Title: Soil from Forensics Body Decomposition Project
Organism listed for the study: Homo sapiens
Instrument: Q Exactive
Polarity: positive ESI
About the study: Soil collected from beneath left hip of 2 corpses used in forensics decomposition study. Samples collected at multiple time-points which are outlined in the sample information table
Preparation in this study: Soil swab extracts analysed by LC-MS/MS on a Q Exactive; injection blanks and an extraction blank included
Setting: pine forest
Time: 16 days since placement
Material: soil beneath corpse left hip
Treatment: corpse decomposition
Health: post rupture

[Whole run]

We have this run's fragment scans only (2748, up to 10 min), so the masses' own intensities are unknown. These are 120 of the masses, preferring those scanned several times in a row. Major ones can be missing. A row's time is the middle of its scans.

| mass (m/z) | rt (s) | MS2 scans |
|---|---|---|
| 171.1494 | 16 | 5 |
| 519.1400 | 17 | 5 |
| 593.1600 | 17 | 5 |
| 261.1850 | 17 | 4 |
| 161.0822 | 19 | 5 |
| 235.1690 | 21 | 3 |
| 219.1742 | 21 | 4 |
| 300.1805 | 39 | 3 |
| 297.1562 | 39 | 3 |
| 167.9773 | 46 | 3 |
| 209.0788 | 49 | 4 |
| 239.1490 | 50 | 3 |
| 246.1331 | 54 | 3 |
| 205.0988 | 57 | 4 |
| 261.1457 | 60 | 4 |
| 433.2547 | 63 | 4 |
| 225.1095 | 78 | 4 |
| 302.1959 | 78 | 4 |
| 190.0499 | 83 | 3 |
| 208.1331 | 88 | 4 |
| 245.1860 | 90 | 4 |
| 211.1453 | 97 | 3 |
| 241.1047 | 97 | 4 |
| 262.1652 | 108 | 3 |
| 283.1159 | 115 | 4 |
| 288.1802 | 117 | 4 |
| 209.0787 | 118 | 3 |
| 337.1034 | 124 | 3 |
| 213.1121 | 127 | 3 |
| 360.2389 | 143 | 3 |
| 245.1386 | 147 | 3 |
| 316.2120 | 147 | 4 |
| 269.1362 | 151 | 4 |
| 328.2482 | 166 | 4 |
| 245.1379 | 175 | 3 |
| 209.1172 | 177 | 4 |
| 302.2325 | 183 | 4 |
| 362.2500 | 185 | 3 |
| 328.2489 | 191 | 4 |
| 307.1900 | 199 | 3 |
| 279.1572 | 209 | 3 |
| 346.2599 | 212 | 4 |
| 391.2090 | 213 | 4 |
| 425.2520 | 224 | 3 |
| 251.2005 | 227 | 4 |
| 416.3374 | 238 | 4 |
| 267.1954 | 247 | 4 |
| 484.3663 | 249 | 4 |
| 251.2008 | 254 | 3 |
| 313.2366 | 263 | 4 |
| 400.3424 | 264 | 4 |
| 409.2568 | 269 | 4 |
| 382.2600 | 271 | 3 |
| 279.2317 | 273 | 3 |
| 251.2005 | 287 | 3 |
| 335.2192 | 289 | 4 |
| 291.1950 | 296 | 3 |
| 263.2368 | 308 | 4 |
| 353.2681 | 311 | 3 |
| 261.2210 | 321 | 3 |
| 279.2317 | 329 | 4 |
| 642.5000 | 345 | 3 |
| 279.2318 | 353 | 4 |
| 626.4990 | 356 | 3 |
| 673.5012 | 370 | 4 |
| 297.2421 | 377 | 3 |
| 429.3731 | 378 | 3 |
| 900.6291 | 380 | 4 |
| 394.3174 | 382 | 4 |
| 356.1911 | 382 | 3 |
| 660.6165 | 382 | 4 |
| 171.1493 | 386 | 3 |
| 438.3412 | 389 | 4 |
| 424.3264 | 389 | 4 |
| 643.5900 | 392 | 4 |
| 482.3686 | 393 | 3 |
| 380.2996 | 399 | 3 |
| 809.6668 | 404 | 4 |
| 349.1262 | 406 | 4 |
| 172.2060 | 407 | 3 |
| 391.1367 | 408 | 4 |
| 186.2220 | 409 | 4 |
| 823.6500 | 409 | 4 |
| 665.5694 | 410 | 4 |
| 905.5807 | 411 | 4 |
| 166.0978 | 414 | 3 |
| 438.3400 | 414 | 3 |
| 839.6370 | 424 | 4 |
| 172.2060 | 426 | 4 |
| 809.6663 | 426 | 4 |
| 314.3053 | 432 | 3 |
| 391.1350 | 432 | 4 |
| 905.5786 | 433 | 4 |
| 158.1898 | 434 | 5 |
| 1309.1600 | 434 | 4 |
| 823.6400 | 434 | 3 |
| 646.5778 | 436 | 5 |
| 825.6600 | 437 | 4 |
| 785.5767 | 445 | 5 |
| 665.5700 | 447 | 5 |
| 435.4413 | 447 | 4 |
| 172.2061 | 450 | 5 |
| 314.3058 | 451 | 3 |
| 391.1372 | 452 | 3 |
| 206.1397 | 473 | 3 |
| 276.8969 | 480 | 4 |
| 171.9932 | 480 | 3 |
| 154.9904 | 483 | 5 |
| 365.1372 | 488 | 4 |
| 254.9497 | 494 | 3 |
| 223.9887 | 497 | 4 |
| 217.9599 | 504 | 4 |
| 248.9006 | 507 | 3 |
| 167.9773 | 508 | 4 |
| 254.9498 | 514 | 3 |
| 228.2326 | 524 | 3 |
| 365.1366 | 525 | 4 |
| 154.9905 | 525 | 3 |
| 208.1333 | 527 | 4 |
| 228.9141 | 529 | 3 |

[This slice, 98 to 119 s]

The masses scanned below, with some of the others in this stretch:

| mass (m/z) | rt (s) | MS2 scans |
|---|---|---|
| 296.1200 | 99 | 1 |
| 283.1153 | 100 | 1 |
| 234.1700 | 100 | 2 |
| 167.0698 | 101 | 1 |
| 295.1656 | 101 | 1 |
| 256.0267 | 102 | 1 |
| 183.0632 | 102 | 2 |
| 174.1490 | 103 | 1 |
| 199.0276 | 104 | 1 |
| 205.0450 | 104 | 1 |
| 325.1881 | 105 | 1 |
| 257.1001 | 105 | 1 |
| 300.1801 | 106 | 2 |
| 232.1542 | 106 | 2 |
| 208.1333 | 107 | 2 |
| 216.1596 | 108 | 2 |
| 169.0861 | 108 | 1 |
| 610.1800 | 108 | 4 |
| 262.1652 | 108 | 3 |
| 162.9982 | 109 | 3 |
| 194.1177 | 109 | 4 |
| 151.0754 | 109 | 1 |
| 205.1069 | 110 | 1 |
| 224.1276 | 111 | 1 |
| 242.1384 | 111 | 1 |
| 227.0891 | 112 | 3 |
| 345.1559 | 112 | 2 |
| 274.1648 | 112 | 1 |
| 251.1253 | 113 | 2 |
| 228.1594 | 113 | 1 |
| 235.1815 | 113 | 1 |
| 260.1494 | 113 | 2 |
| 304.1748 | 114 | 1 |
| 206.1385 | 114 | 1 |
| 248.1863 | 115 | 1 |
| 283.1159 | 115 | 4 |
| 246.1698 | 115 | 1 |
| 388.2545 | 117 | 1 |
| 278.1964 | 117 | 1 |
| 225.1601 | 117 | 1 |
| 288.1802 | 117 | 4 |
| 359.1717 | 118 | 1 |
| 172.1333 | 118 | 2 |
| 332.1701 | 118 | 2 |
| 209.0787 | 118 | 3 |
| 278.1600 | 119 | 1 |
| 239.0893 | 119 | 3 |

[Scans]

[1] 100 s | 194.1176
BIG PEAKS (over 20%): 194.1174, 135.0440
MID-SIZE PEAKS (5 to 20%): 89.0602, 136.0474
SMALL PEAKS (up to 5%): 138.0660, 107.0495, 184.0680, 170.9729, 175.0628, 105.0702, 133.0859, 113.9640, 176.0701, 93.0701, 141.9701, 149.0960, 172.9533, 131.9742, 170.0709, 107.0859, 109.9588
Peaks explained: 135.0440 C8H7O2+, 107.0495 C7H7O+, 105.0702 C8H9+. Ion formula C11H16NO2+; adduct and structure open. Confidence 0.99.

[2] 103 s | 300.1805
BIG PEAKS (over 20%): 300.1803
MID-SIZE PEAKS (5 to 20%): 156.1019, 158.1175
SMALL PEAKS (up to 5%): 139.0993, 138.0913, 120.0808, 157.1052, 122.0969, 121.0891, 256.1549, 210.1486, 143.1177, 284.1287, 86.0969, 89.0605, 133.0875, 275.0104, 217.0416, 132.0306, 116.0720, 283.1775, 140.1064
Assigned ions: 256.1549 C13H22NO4+, 158.1175 C8H16NO2+, 156.1019 C8H14NO2+, 138.0913 C8H12NO+, 122.0969 C8H12N+, 120.0808 C8H10N+. Ion formula C15H26NO5+; adduct and structure open. Confidence 1.00.

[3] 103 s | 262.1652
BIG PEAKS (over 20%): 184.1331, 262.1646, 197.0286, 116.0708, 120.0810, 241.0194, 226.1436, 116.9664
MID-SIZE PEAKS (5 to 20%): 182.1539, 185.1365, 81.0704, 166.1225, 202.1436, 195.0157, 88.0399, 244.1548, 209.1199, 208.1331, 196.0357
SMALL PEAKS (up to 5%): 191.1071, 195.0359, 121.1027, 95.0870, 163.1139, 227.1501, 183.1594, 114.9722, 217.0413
Fragment formulas: 184.1331 C10H18NO2+, 116.0708 C5H10NO2+. C12H24NO5+; most likely C12H23NO5 as [M+H]+. No structure assigned. Confidence 0.95.

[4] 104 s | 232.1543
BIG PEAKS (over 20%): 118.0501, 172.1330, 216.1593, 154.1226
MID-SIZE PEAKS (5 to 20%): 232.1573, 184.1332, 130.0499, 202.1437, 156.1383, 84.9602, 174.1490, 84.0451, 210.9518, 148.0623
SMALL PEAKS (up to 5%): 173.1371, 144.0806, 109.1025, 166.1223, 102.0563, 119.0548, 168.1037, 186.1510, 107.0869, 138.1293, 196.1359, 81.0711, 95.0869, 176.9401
Peaks explained: 172.1330 C9H18NO2+, 118.0501 C4H8NO3+. Ion formula C11H22NO4+; adduct and structure open. Confidence 0.99.

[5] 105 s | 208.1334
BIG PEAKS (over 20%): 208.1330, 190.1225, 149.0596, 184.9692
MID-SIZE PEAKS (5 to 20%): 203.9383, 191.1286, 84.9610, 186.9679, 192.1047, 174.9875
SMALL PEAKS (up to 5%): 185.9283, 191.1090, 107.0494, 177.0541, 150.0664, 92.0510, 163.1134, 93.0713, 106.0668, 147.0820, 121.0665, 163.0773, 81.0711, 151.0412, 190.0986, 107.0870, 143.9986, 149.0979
Fragment formulas: 190.1225 C12H16NO+, 149.0596 C9H9O2+. Ion formula C12H18NO2+; adduct and structure open. Confidence 0.98.

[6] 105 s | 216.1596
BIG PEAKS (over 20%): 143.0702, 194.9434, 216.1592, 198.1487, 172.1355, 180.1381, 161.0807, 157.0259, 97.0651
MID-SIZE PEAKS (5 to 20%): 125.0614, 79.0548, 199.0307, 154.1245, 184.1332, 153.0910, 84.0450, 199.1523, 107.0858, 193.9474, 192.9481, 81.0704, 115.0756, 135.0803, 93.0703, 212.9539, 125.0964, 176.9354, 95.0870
Peaks explained: 198.1487 C11H20NO2+, 180.1381 C11H18NO+, 143.0702 C7H11O3+, 97.0651 C6H9O+. Ion formula C11H22NO3+; adduct and structure open. Confidence 0.98.

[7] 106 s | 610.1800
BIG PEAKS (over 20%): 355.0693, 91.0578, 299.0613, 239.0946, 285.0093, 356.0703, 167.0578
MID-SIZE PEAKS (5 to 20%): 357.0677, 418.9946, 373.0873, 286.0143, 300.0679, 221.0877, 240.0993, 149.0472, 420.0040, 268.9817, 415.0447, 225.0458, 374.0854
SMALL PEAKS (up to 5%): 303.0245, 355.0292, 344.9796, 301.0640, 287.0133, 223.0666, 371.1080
Likely siloxane background ion. Confidence 0.95.

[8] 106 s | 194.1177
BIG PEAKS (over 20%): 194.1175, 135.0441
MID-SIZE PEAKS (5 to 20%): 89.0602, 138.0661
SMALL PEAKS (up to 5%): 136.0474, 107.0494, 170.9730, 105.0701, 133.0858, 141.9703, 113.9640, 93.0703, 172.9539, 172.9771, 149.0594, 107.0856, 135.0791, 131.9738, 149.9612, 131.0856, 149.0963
Fragments: 135.0441 C8H7O2+, 107.0494 C7H7O+, 105.0701 C8H9+. Ion formula C11H16NO2+; adduct and structure open. Confidence 0.99.

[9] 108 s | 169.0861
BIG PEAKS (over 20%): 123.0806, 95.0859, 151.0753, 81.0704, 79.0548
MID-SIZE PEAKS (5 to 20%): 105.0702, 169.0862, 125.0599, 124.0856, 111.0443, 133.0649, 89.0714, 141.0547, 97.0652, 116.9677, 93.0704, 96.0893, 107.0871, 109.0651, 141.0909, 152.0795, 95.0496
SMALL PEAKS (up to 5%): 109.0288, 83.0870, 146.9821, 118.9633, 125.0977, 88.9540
Fragments: 151.0753 C9H11O2+, 123.0806 C8H11O+, 105.0702 C8H9+, 95.0859 C7H11+, 81.0704 C6H9+, 79.0548 C6H7+. Ion formula C9H13O3+; adduct and structure open. Possibly formed in the source. Confidence 1.00.

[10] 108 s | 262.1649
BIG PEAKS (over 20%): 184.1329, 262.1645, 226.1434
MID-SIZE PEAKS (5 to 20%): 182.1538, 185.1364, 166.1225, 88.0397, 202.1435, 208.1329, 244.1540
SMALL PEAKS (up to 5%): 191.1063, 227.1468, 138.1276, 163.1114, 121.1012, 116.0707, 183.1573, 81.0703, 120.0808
C12H24NO5+; most likely C12H23NO5 as [M+H]+. No structure assigned. Confidence 0.97.

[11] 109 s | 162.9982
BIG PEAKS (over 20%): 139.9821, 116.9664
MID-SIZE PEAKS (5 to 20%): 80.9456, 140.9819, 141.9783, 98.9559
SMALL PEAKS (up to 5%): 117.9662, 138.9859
Likely inorganic or metal-containing ion. Confidence 0.80.

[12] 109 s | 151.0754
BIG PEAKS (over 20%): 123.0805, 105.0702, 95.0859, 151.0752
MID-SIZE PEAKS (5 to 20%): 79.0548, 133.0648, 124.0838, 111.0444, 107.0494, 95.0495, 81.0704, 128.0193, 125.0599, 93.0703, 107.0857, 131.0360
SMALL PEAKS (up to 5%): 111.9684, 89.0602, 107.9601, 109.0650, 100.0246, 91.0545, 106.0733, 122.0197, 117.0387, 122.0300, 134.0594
Fragments: 123.0805 C8H11O+, 105.0702 C8H9+. Ion formula C9H11O2+; adduct and structure open. Confidence 1.00.

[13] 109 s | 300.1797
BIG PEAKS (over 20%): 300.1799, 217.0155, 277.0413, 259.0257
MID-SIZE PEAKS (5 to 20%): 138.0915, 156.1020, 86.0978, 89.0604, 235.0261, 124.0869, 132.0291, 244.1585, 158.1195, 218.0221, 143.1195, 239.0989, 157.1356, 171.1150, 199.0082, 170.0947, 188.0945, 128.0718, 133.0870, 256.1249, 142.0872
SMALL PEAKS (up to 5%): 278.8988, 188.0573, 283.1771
Tentative composition C15H26NO5+. This scan alone may not settle the call.

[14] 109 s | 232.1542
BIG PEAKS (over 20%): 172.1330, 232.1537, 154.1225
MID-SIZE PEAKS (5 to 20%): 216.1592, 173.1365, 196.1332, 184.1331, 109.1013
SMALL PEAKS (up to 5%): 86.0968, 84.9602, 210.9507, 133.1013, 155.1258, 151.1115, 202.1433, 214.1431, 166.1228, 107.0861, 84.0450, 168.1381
Ion formula C11H22NO4+; adduct and structure open. Confidence 1.00.

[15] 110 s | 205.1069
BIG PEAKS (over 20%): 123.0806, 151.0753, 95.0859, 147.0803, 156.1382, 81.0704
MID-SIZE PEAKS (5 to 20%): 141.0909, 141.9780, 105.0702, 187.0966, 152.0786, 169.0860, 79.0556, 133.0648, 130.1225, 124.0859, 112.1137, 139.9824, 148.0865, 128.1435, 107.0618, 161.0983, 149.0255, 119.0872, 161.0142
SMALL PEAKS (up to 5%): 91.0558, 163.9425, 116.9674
C9H17O5+; most likely C9H16O5 as [M+H]+. No structure assigned. Confidence 0.91.
Candidates for C9H16O5 [M+H]+, with the chance of each:
  4-hydroxynonanedioic acid, O=C(O)CCCCC(O)CCC(=O)O, p=0.15
  3-hydroxynonanedioic acid, O=C(O)CCCCCC(O)CC(=O)O (in silico), p=0.08
  2-hydroxynonanedioic acid, O=C(O)CCCCCCC(O)C(=O)O, p=0.07
  none of these, p=0.70

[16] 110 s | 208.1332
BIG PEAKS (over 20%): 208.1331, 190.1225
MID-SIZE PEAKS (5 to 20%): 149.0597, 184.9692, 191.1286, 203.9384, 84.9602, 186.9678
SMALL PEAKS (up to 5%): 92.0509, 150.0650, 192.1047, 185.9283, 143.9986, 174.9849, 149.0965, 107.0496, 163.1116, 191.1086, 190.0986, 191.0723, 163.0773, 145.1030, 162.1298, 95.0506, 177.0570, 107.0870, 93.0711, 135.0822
Precursor loses H2O to 190.1225, C3H9N to 149.0597. Assigned ions: 190.1225 C12H16NO+, 149.0965 C10H13O+, 149.0597 C9H9O2+, 107.0496 C7H7O+. Tentative composition C12H18NO2+. Confidence 0.66.

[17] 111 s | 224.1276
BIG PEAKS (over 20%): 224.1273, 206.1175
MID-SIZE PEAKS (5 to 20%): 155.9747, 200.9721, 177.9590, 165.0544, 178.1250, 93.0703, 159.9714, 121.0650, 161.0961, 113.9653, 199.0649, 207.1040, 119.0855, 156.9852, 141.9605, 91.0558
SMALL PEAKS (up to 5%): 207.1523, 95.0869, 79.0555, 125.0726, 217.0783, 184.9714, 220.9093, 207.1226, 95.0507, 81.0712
Precursor loses H2O to 206.1175, C3H9N to 165.0544. Ion formula C12H18NO3+; adduct and structure open.

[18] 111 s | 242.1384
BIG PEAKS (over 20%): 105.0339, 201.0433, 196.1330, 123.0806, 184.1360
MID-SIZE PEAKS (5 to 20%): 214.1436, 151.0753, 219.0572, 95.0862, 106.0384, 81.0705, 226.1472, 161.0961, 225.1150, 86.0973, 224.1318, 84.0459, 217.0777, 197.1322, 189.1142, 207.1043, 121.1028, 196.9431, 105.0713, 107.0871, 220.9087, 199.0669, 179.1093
Assigned product ions: 214.1436 C11H20NO3+, 196.1330 C11H18NO2+, 151.0753 C9H11O2+, 123.0806 C8H11O+, 105.0339 C7H5O+, 95.0862 C7H11+. Ion formula C12H20NO4+; adduct and structure open. Confidence 0.99.

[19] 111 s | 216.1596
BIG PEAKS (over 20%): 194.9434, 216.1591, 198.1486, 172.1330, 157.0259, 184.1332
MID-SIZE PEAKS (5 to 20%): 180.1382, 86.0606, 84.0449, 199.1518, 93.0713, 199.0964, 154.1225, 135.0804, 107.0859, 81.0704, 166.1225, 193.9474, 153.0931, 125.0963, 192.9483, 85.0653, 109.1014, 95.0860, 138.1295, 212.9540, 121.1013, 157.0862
Precursor loses H2O to 198.1486, CH4O to 184.1332, 2 H2O to 180.1382. Assigned ions: 198.1486 C11H20NO2+, 184.1332 C10H18NO2+, 172.1330 C9H18NO2+. Ion formula C11H22NO3+; adduct and structure open. Confidence 0.98.

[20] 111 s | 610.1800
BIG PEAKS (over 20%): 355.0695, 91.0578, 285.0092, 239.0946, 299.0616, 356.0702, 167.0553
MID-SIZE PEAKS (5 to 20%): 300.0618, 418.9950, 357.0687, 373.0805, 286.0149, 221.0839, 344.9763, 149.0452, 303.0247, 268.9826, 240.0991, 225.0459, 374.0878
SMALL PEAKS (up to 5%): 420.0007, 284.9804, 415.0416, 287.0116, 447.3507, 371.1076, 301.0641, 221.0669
Likely siloxane background ion. Confidence 0.95.

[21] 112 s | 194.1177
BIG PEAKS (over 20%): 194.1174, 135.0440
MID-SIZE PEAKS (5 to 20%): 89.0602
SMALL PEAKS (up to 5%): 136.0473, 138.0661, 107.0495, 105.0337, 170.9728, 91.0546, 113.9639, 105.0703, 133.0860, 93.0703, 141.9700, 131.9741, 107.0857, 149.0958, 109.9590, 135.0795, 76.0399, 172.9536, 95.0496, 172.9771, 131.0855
Fragment formulas: 135.0440 C8H7O2+, 107.0495 C7H7O+, 105.0703 C8H9+, 105.0337 C7H5O+, 91.0546 C7H7+. Ion formula C11H16NO2+; adduct and structure open. Confidence 0.99.

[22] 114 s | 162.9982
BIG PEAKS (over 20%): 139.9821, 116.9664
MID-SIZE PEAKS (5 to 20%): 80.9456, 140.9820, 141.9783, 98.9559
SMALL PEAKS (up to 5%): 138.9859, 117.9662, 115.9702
Likely inorganic or metal-containing ion. Confidence 0.80.

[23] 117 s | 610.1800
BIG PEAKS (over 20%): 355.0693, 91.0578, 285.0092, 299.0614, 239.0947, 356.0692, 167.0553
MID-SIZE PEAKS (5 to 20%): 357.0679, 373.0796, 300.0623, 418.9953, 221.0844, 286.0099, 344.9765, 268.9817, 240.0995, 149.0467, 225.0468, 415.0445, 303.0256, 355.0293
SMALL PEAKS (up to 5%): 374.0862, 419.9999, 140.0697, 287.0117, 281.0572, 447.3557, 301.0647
Likely siloxane background ion. Confidence 0.95.

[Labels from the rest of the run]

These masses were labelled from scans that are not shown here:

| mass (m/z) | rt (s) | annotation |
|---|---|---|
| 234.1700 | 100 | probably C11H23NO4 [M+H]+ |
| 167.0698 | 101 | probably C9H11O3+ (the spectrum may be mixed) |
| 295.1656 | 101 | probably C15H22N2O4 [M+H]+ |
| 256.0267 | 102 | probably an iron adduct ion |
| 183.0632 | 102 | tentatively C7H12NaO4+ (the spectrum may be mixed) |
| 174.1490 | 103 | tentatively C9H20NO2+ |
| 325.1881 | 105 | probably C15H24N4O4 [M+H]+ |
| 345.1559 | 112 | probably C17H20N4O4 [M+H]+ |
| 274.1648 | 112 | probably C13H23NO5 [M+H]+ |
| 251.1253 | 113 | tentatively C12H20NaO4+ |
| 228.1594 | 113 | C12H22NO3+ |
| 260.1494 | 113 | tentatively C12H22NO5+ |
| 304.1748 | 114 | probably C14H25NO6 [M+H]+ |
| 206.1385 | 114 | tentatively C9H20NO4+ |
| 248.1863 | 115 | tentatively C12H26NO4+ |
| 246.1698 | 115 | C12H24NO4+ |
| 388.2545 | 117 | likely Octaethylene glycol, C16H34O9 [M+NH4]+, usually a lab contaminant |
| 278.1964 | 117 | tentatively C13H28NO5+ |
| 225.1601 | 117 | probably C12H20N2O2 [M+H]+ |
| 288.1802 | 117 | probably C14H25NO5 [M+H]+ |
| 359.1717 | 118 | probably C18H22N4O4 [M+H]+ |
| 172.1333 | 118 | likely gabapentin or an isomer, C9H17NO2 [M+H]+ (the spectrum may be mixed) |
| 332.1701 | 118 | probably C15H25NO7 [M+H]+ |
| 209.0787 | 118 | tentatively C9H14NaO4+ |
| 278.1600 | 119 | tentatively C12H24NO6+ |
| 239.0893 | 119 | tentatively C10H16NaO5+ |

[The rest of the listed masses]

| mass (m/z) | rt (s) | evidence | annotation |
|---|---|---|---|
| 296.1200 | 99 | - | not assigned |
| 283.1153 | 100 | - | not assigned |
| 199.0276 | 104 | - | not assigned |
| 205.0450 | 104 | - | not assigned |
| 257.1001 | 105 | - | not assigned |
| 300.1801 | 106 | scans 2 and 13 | C15H26NO5+ |
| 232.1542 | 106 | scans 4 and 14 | C11H22NO4+ |
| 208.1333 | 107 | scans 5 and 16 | C12H18NO2+ |
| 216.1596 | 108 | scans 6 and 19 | C11H22NO3+ |
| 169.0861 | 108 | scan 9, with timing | probably [M+H-2H2O]+ of the molecule that gives 205.1069 (C9H16O5) |
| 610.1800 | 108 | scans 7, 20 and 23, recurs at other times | probably a siloxane background ion (perhaps background, or a peak's tail) |
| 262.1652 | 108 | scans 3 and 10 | probably C12H23NO5 [M+H]+ |
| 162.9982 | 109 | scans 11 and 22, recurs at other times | probably an inorganic or metal-containing ion (perhaps background, or a peak's tail) |
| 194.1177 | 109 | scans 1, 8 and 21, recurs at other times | C11H16NO2+ (perhaps background, or a peak's tail) |
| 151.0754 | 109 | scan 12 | C9H11O2+ |
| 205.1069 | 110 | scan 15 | probably C9H16O5 [M+H]+ |
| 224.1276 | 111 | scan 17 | probably C12H18NO3+ |
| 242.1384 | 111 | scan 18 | C12H20NO4+ |
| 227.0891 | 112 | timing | probably [M+Na]+ of the molecule that gives 205.1069 (C9H16O5) |
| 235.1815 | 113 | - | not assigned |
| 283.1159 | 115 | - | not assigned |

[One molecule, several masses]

- At 110 s, 3 masses probably come from one molecule, C9H16O5: 205.1069 [M+H]+, 227.0891 [M+Na]+ and 169.0861 [M+H-2H2O]+.